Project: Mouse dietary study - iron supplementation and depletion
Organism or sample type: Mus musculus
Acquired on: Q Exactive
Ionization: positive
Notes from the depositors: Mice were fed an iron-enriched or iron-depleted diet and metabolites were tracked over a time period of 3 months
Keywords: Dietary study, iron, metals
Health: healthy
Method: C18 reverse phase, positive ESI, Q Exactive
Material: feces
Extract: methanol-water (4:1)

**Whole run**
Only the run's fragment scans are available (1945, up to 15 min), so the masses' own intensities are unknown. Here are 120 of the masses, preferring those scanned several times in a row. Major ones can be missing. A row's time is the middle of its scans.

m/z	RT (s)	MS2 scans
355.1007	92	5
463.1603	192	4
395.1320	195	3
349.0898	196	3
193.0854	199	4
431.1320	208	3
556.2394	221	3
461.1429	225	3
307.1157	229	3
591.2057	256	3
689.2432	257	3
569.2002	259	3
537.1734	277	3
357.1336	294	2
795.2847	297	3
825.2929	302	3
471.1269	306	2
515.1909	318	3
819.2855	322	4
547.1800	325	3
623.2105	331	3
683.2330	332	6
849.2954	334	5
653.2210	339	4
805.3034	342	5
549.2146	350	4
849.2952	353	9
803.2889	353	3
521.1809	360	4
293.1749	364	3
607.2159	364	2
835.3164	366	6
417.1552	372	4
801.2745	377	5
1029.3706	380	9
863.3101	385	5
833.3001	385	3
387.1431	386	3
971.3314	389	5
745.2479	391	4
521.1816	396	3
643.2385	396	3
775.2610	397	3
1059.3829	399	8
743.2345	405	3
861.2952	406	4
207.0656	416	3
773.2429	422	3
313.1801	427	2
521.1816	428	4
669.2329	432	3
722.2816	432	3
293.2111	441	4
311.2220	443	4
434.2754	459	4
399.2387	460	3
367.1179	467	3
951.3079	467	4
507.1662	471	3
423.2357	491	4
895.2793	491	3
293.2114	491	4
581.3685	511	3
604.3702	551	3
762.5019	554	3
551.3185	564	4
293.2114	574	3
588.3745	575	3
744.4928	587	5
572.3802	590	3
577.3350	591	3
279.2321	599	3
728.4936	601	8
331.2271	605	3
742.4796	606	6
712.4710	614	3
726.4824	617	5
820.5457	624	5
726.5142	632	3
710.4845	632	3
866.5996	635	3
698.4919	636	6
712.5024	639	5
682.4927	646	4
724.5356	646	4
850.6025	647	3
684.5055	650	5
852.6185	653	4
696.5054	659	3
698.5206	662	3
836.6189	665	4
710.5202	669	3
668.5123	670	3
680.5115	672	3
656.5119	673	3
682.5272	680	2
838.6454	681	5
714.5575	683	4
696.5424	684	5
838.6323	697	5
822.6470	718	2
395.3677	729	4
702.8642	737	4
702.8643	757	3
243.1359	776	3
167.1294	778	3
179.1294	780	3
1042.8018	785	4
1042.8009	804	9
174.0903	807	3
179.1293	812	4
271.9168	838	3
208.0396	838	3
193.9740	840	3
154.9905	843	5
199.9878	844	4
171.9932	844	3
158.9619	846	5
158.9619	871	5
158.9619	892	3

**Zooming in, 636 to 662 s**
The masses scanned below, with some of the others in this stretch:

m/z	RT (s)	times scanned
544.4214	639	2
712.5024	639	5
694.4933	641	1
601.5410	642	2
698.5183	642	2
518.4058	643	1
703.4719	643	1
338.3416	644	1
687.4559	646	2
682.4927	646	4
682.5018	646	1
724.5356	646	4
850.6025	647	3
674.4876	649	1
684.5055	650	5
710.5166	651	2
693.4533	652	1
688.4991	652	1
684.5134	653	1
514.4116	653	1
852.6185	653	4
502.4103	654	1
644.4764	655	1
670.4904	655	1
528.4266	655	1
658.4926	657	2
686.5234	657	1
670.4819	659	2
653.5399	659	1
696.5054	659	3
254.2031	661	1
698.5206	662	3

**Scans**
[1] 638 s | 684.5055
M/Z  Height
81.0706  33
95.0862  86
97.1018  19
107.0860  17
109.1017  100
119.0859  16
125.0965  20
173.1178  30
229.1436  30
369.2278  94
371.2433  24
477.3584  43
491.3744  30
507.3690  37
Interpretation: Tentative composition C38H70NO9+.
Fragment ions: 81.0706: C6H9+ | 95.0862: C7H11+ | 97.1018: C7H13+ | 107.0860: C8H11+ | 109.1017: C8H13+ | 119.0859: C9H11+ | 125.0965: C8H13O+ | 173.1178: C9H17O3+ | 229.1436: C12H21O4+ | 369.2278: C20H33O6+ | 371.2433: C20H35O6+ | 477.3584: C29H49O5+ | 491.3744: C30H51O5+ | 507.3690: C30H51O6+

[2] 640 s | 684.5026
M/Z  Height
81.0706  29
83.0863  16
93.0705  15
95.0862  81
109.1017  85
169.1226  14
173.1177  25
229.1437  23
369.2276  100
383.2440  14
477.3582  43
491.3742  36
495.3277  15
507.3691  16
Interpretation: Tentative composition C38H70NO9+.
Fragment ions: 81.0706: C6H9+ | 83.0863: C6H11+ | 93.0705: C7H9+ | 95.0862: C7H11+ | 109.1017: C8H13+ | 169.1226: C10H17O2+ | 173.1177: C9H17O3+ | 229.1437: C12H21O4+ | 369.2276: C20H33O6+ | 383.2440: C21H35O6+ | 477.3582: C29H49O5+ | 491.3742: C30H51O5+ | 507.3691: C30H51O6+

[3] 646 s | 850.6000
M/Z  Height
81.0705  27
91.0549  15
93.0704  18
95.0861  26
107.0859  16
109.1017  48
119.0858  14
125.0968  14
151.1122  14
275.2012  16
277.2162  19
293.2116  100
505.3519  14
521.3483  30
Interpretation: By mass alone: 151.1122 C10H15O+, 125.0968 C8H13O+, 119.0858 C9H11+, 109.1017 C8H13+, 107.0859 C8H11+, 95.0861 C7H11+, 93.0704 C7H9+, 91.0549 C7H7+, 81.0705 C6H9+.

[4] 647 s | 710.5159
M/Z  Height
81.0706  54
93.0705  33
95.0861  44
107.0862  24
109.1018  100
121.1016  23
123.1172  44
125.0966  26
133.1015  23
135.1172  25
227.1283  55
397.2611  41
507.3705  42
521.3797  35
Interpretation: By mass alone: 135.1172 C10H15+, 133.1015 C10H13+, 125.0966 C8H13O+, 123.1172 C9H15+, 121.1016 C9H13+, 109.1018 C8H13+, 107.0862 C8H11+, 95.0861 C7H11+, 93.0705 C7H9+, 81.0706 C6H9+.

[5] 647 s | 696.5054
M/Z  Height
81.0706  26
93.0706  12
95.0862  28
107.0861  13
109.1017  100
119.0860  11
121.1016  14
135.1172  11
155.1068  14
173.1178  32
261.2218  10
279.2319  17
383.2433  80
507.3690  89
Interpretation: Tentative composition C39H70NO9+.
Fragment ions: 81.0706: C6H9+ | 93.0706: C7H9+ | 95.0862: C7H11+ | 107.0861: C8H11+ | 109.1017: C8H13+ | 119.0860: C9H11+ | 121.1016: C9H13+ | 135.1172: C10H15+ | 155.1068: C9H15O2+ | 173.1178: C9H17O3+ | 261.2218: C18H29O+ | 279.2319: C18H31O2+ | 383.2433: C21H35O6+ | 507.3690: C30H51O6+

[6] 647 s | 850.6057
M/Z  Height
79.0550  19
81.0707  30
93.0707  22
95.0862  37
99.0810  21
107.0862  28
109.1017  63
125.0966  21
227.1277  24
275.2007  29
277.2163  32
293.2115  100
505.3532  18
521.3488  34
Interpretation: By mass alone: 125.0966 C8H13O+, 109.1017 C8H13+, 107.0862 C8H11+, 99.0810 C6H11O+, 95.0862 C7H11+, 93.0707 C7H9+, 79.0550 C6H7+.

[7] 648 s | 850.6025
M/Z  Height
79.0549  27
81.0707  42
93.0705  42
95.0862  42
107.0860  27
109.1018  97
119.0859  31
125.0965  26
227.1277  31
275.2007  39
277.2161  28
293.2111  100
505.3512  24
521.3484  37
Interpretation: By mass alone: 125.0965 C8H13O+, 119.0859 C9H11+, 109.1018 C8H13+, 107.0860 C8H11+, 95.0862 C7H11+, 93.0705 C7H9+, 79.0549 C6H7+.

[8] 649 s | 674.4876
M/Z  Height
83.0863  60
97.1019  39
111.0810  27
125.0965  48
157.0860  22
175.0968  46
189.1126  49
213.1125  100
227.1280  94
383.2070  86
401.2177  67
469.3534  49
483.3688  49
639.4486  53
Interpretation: Tentative composition C36H68NO10+.
Fragment ions: 83.0863: C6H11+ | 97.1019: C7H13+ | 111.0810: C7H11O+ | 125.0965: C8H13O+ | 157.0860: C8H13O3+ | 175.0968: C8H15O4+ | 189.1126: C9H17O4+ | 213.1125: C11H17O4+ | 227.1280: C12H19O4+ | 401.2177: C20H33O8+ | 469.3534: C27H49O6+ | 483.3688: C28H51O6+ | 639.4486: C36H63O9+ (H2O + NH3 lost)

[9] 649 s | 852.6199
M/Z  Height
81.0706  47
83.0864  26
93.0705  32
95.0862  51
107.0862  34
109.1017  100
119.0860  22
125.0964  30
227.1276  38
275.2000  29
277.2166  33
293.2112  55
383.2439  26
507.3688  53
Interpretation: By mass alone: 125.0964 C8H13O+, 119.0860 C9H11+, 109.1017 C8H13+, 107.0862 C8H11+, 95.0862 C7H11+, 93.0705 C7H9+, 81.0706 C6H9+.

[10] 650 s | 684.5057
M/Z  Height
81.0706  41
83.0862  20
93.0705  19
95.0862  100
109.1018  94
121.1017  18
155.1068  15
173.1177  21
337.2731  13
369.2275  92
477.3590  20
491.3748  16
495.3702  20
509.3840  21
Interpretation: Tentative composition C38H70NO9+.
Fragment ions: 81.0706: C6H9+ | 83.0862: C6H11+ | 93.0705: C7H9+ | 95.0862: C7H11+ | 109.1018: C8H13+ | 121.1017: C9H13+ | 155.1068: C9H15O2+ | 173.1177: C9H17O3+ | 369.2275: C20H33O6+ | 477.3590: C29H49O5+ | 491.3748: C30H51O5+ | 495.3702: C29H51O6+ | 509.3840: C30H53O6+

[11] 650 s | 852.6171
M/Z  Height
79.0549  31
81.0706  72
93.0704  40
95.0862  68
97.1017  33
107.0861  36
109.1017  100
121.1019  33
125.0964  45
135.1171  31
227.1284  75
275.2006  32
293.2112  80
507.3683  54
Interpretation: By mass alone: 135.1171 C10H15+, 125.0964 C8H13O+, 121.1019 C9H13+, 109.1017 C8H13+, 107.0861 C8H11+, 97.1017 C7H13+, 95.0862 C7H11+, 93.0704 C7H9+, 81.0706 C6H9+, 79.0549 C6H7+.

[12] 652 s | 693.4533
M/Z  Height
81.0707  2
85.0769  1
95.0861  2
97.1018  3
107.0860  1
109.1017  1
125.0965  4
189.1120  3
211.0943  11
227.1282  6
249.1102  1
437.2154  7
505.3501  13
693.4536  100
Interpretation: Tentative composition C37H66NaO10+.
Fragment ions: 81.0707: C6H9+ | 95.0861: C7H11+ | 97.1018: C7H13+ | 107.0860: C8H11+ | 109.1017: C8H13+ | 125.0965: C8H13O+ | 189.1120: C9H17O4+ | 211.0943: C9H16NaO4+ | 227.1282: C12H19O4+ | 249.1102: C12H18NaO4+ | 437.2154: C21H34NaO8+ | 505.3501: C28H50NaO6+ | 693.4536: precursor

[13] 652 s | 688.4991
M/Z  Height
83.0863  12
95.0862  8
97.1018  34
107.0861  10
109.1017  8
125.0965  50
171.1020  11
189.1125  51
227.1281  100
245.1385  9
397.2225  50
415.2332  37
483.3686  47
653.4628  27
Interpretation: Tentative composition C37H70NO10+.
Fragment ions: 83.0863: C6H11+ | 95.0862: C7H11+ | 97.1018: C7H13+ | 107.0861: C8H11+ | 109.1017: C8H13+ | 125.0965: C8H13O+ | 171.1020: C9H15O3+ | 189.1125: C9H17O4+ | 227.1281: C12H19O4+ | 245.1385: C12H21O5+ | 415.2332: C21H35O8+ | 483.3686: C28H51O6+ | 653.4628: C37H65O9+ (H2O + NH3 lost)

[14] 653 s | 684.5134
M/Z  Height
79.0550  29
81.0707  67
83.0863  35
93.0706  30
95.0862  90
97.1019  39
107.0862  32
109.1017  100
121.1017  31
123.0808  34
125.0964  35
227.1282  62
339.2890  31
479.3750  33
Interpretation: By mass alone: 125.0964 C8H13O+, 123.0808 C8H11O+, 121.1017 C9H13+, 109.1017 C8H13+, 107.0862 C8H11+, 97.1019 C7H13+, 95.0862 C7H11+, 93.0706 C7H9+, 83.0863 C6H11+, 81.0707 C6H9+, 79.0550 C6H7+.

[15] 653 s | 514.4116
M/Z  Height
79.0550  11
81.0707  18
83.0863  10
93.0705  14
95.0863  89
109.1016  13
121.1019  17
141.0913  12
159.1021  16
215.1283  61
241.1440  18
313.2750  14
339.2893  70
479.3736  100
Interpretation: Ion C29H56NO6+, likely [M+NH4]+ of C29H52O6; structure open. A better scan would help confirm this.
Fragment ions: 79.0550: C6H7+ | 81.0707: C6H9+ | 83.0863: C6H11+ | 93.0705: C7H9+ | 95.0863: C7H11+ | 109.1016: C8H13+ | 121.1019: C9H13+ | 141.0913: C8H13O2+ | 159.1021: C8H15O3+ | 215.1283: C11H19O4+ | 241.1440: C13H21O4+ | 313.2750: C19H37O3+ | 479.3736: C29H51O5+ (H2O + NH3 lost)

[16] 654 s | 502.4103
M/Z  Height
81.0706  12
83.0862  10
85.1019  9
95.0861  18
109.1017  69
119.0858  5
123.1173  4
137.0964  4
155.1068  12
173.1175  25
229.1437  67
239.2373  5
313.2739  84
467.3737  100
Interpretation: Tentative composition C28H56NO6+.
Fragment ions: 81.0706: C6H9+ | 83.0862: C6H11+ | 85.1019: C6H13+ | 95.0861: C7H11+ | 109.1017: C8H13+ | 119.0858: C9H11+ | 123.1173: C9H15+ | 137.0964: C9H13O+ | 155.1068: C9H15O2+ | 173.1175: C9H17O3+ | 229.1437: C12H21O4+ | 239.2373: C16H31O+ | 313.2739: C19H37O3+ | 467.3737: C28H51O5+ (H2O + NH3 lost)

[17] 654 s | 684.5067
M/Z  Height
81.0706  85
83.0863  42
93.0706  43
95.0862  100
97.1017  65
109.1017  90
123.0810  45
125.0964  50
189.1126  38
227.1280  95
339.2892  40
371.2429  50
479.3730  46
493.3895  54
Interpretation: Tentative composition C38H70NO9+.
Fragment ions: 81.0706: C6H9+ | 83.0863: C6H11+ | 93.0706: C7H9+ | 95.0862: C7H11+ | 97.1017: C7H13+ | 109.1017: C8H13+ | 123.0810: C8H11O+ | 125.0964: C8H13O+ | 189.1126: C9H17O4+ | 227.1280: C12H19O4+ | 371.2429: C20H35O6+ | 493.3895: C30H53O5+

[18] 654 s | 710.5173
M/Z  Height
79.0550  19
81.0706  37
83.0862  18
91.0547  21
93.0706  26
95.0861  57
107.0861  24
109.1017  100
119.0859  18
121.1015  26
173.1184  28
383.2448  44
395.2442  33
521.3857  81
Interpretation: By mass alone: 173.1184 C9H17O3+, 121.1015 C9H13+, 119.0859 C9H11+, 109.1017 C8H13+, 107.0861 C8H11+, 95.0861 C7H11+, 93.0706 C7H9+, 91.0547 C7H7+, 83.0862 C6H11+, 81.0706 C6H9+, 79.0550 C6H7+. Possible markers: 91.0547 (benzyl or tropylium).

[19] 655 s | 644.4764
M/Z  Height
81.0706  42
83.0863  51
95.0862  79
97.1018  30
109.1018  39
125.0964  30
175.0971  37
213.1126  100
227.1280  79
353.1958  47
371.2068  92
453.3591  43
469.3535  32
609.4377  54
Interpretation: Tentative composition C35H66NO9+.
Fragment ions: 81.0706: C6H9+ | 83.0863: C6H11+ | 95.0862: C7H11+ | 97.1018: C7H13+ | 109.1018: C8H13+ | 125.0964: C8H13O+ | 175.0971: C8H15O4+ | 213.1126: C11H17O4+ | 227.1280: C12H19O4+ | 371.2068: C19H31O7+ | 453.3591: C27H49O5+ | 469.3535: C27H49O6+ | 609.4377: C35H61O8+ (H2O + NH3 lost)

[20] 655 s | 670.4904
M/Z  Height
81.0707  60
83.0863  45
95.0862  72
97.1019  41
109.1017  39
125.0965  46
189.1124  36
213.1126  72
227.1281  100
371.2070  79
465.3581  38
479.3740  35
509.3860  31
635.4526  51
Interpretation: Tentative composition C37H68NO9+.
Fragment ions: 81.0707: C6H9+ | 83.0863: C6H11+ | 95.0862: C7H11+ | 97.1019: C7H13+ | 109.1017: C8H13+ | 125.0965: C8H13O+ | 189.1124: C9H17O4+ | 213.1126: C11H17O4+ | 227.1281: C12H19O4+ | 371.2070: C19H31O7+ | 465.3581: C28H49O5+ | 479.3740: C29H51O5+ | 509.3860: C30H53O6+ | 635.4526: C37H63O8+ (H2O + NH3 lost)

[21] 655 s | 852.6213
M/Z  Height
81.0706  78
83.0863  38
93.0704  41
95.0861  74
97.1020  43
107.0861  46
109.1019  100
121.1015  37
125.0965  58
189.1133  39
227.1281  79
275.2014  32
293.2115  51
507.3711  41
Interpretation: By mass alone: 125.0965 C8H13O+, 121.1015 C9H13+, 109.1019 C8H13+, 107.0861 C8H11+, 97.1020 C7H13+, 95.0861 C7H11+, 93.0704 C7H9+, 83.0863 C6H11+, 81.0706 C6H9+.

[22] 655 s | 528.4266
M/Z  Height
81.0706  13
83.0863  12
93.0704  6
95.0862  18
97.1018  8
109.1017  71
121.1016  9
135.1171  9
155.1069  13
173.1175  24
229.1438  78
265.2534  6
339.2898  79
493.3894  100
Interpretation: Composition C30H58NO6+; not identified further. Likely class: Glycerolipids.
Fragment ions: 81.0706: C6H9+ | 83.0863: C6H11+ | 93.0704: C7H9+ | 95.0862: C7H11+ | 97.1018: C7H13+ | 109.1017: C8H13+ | 121.1016: C9H13+ | 135.1171: C10H15+ | 155.1069: C9H15O2+ | 173.1175: C9H17O3+ | 229.1438: C12H21O4+ | 265.2534: C18H33O+ | 339.2898: C21H39O3+ | 493.3894: C30H53O5+ (H2O + NH3 lost)

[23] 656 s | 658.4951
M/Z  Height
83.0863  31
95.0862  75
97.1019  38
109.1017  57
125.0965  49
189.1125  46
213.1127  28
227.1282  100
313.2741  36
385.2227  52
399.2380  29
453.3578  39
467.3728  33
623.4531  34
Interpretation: By mass alone: 125.0965 C8H13O+, 109.1017 C8H13+, 97.1019 C7H13+, 95.0862 C7H11+, 83.0863 C6H11+.

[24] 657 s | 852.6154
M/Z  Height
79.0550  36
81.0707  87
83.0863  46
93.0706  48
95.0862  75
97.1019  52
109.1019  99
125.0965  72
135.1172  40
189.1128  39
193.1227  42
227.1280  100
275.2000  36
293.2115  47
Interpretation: By mass alone: 135.1172 C10H15+, 125.0965 C8H13O+, 109.1019 C8H13+, 97.1019 C7H13+, 95.0862 C7H11+, 93.0706 C7H9+, 83.0863 C6H11+, 79.0550 C6H7+.

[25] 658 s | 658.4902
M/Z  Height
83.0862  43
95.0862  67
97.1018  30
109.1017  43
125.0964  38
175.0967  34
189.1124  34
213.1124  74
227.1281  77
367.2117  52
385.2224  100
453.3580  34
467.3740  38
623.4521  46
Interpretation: Tentative composition C36H68NO9+.
Fragment ions: 83.0862: C6H11+ | 95.0862: C7H11+ | 97.1018: C7H13+ | 109.1017: C8H13+ | 125.0964: C8H13O+ | 175.0967: C8H15O4+ | 189.1124: C9H17O4+ | 213.1124: C11H17O4+ | 227.1281: C12H19O4+ | 385.2224: C20H33O7+ | 453.3580: C27H49O5+ | 467.3740: C28H51O5+ | 623.4521: C36H63O8+ (H2O + NH3 lost)

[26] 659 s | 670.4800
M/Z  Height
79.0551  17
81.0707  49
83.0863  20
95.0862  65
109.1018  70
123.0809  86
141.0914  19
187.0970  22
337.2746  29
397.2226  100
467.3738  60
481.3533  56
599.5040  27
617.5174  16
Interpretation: By mass alone: 141.0914 C8H13O2+, 123.0809 C8H11O+, 109.1018 C8H13+, 95.0862 C7H11+, 83.0863 C6H11+, 81.0707 C6H9+. Ranked ion formulas (unconfirmed): C37H69NO7P+ 0.37; C39H64N3O6+ 0.23; C35H70NNaO7P+ 0.16.

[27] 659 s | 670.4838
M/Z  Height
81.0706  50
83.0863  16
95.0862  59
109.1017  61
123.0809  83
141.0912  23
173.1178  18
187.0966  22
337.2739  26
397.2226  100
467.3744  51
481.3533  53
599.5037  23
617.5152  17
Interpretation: By mass alone: 173.1178 C9H17O3+, 141.0912 C8H13O2+, 123.0809 C8H11O+, 109.1017 C8H13+, 95.0862 C7H11+, 83.0863 C6H11+, 81.0706 C6H9+.

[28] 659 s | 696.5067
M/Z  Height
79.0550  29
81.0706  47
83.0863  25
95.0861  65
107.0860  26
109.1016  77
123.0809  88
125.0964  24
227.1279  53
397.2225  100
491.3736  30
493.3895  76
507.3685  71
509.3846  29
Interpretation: Tentative composition C39H70NO9+.
Fragment ions: 79.0550: C6H7+ | 81.0706: C6H9+ | 83.0863: C6H11+ | 95.0861: C7H11+ | 107.0860: C8H11+ | 109.1016: C8H13+ | 123.0809: C8H11O+ | 125.0964: C8H13O+ | 227.1279: C12H19O4+ | 397.2225: C21H33O7+ | 491.3736: C30H51O5+ | 493.3895: C30H53O5+ | 507.3685: C30H51O6+ | 509.3846: C30H53O6+

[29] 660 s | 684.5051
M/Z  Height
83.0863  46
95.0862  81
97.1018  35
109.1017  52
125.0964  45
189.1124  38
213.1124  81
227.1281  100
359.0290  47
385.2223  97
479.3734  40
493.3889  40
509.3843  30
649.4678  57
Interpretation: Tentative composition C38H70NO9+.
Fragment ions: 83.0863: C6H11+ | 95.0862: C7H11+ | 97.1018: C7H13+ | 109.1017: C8H13+ | 125.0964: C8H13O+ | 189.1124: C9H17O4+ | 213.1124: C11H17O4+ | 227.1281: C12H19O4+ | 385.2223: C20H33O7+ | 479.3734: C29H51O5+ | 493.3889: C30H53O5+ | 509.3843: C30H53O6+ | 649.4678: C38H65O8+ (H2O + NH3 lost)

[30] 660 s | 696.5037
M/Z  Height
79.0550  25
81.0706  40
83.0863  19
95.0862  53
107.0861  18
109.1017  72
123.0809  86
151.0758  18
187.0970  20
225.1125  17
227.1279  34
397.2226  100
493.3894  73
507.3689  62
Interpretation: Tentative composition C39H70NO9+.
Fragment ions: 79.0550: C6H7+ | 81.0706: C6H9+ | 83.0863: C6H11+ | 95.0862: C7H11+ | 107.0861: C8H11+ | 109.1017: C8H13+ | 123.0809: C8H11O+ | 151.0758: C9H11O2+ | 187.0970: C9H15O4+ | 225.1125: C12H17O4+ | 227.1279: C12H19O4+ | 397.2226: C21H33O7+ | 493.3894: C30H53O5+ | 507.3689: C30H51O6+

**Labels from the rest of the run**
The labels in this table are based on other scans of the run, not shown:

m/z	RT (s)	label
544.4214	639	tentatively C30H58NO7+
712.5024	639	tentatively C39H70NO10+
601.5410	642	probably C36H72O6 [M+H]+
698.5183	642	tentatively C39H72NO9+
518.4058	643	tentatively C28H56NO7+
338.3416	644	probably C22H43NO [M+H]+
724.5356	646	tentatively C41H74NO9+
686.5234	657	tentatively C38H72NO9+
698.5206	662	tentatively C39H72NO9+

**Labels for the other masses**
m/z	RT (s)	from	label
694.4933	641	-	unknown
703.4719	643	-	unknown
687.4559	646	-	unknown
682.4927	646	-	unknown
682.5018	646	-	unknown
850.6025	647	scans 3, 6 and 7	unknown
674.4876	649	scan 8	tentatively C36H68NO10+
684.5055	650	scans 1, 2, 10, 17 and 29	tentatively C38H70NO9+
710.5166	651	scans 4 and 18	unknown
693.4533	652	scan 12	tentatively C37H66NaO10+
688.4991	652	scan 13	tentatively C37H70NO10+
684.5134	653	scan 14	unknown
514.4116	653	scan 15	probably C29H52O6 [M+NH4]+
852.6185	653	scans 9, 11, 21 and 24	unknown
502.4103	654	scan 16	tentatively C28H56NO6+
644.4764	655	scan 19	tentatively C35H66NO9+
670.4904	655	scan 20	tentatively C37H68NO9+
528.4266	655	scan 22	C30H58NO6+
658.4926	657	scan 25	tentatively C36H68NO9+
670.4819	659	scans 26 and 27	unknown
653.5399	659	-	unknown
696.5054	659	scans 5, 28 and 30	tentatively C39H70NO9+
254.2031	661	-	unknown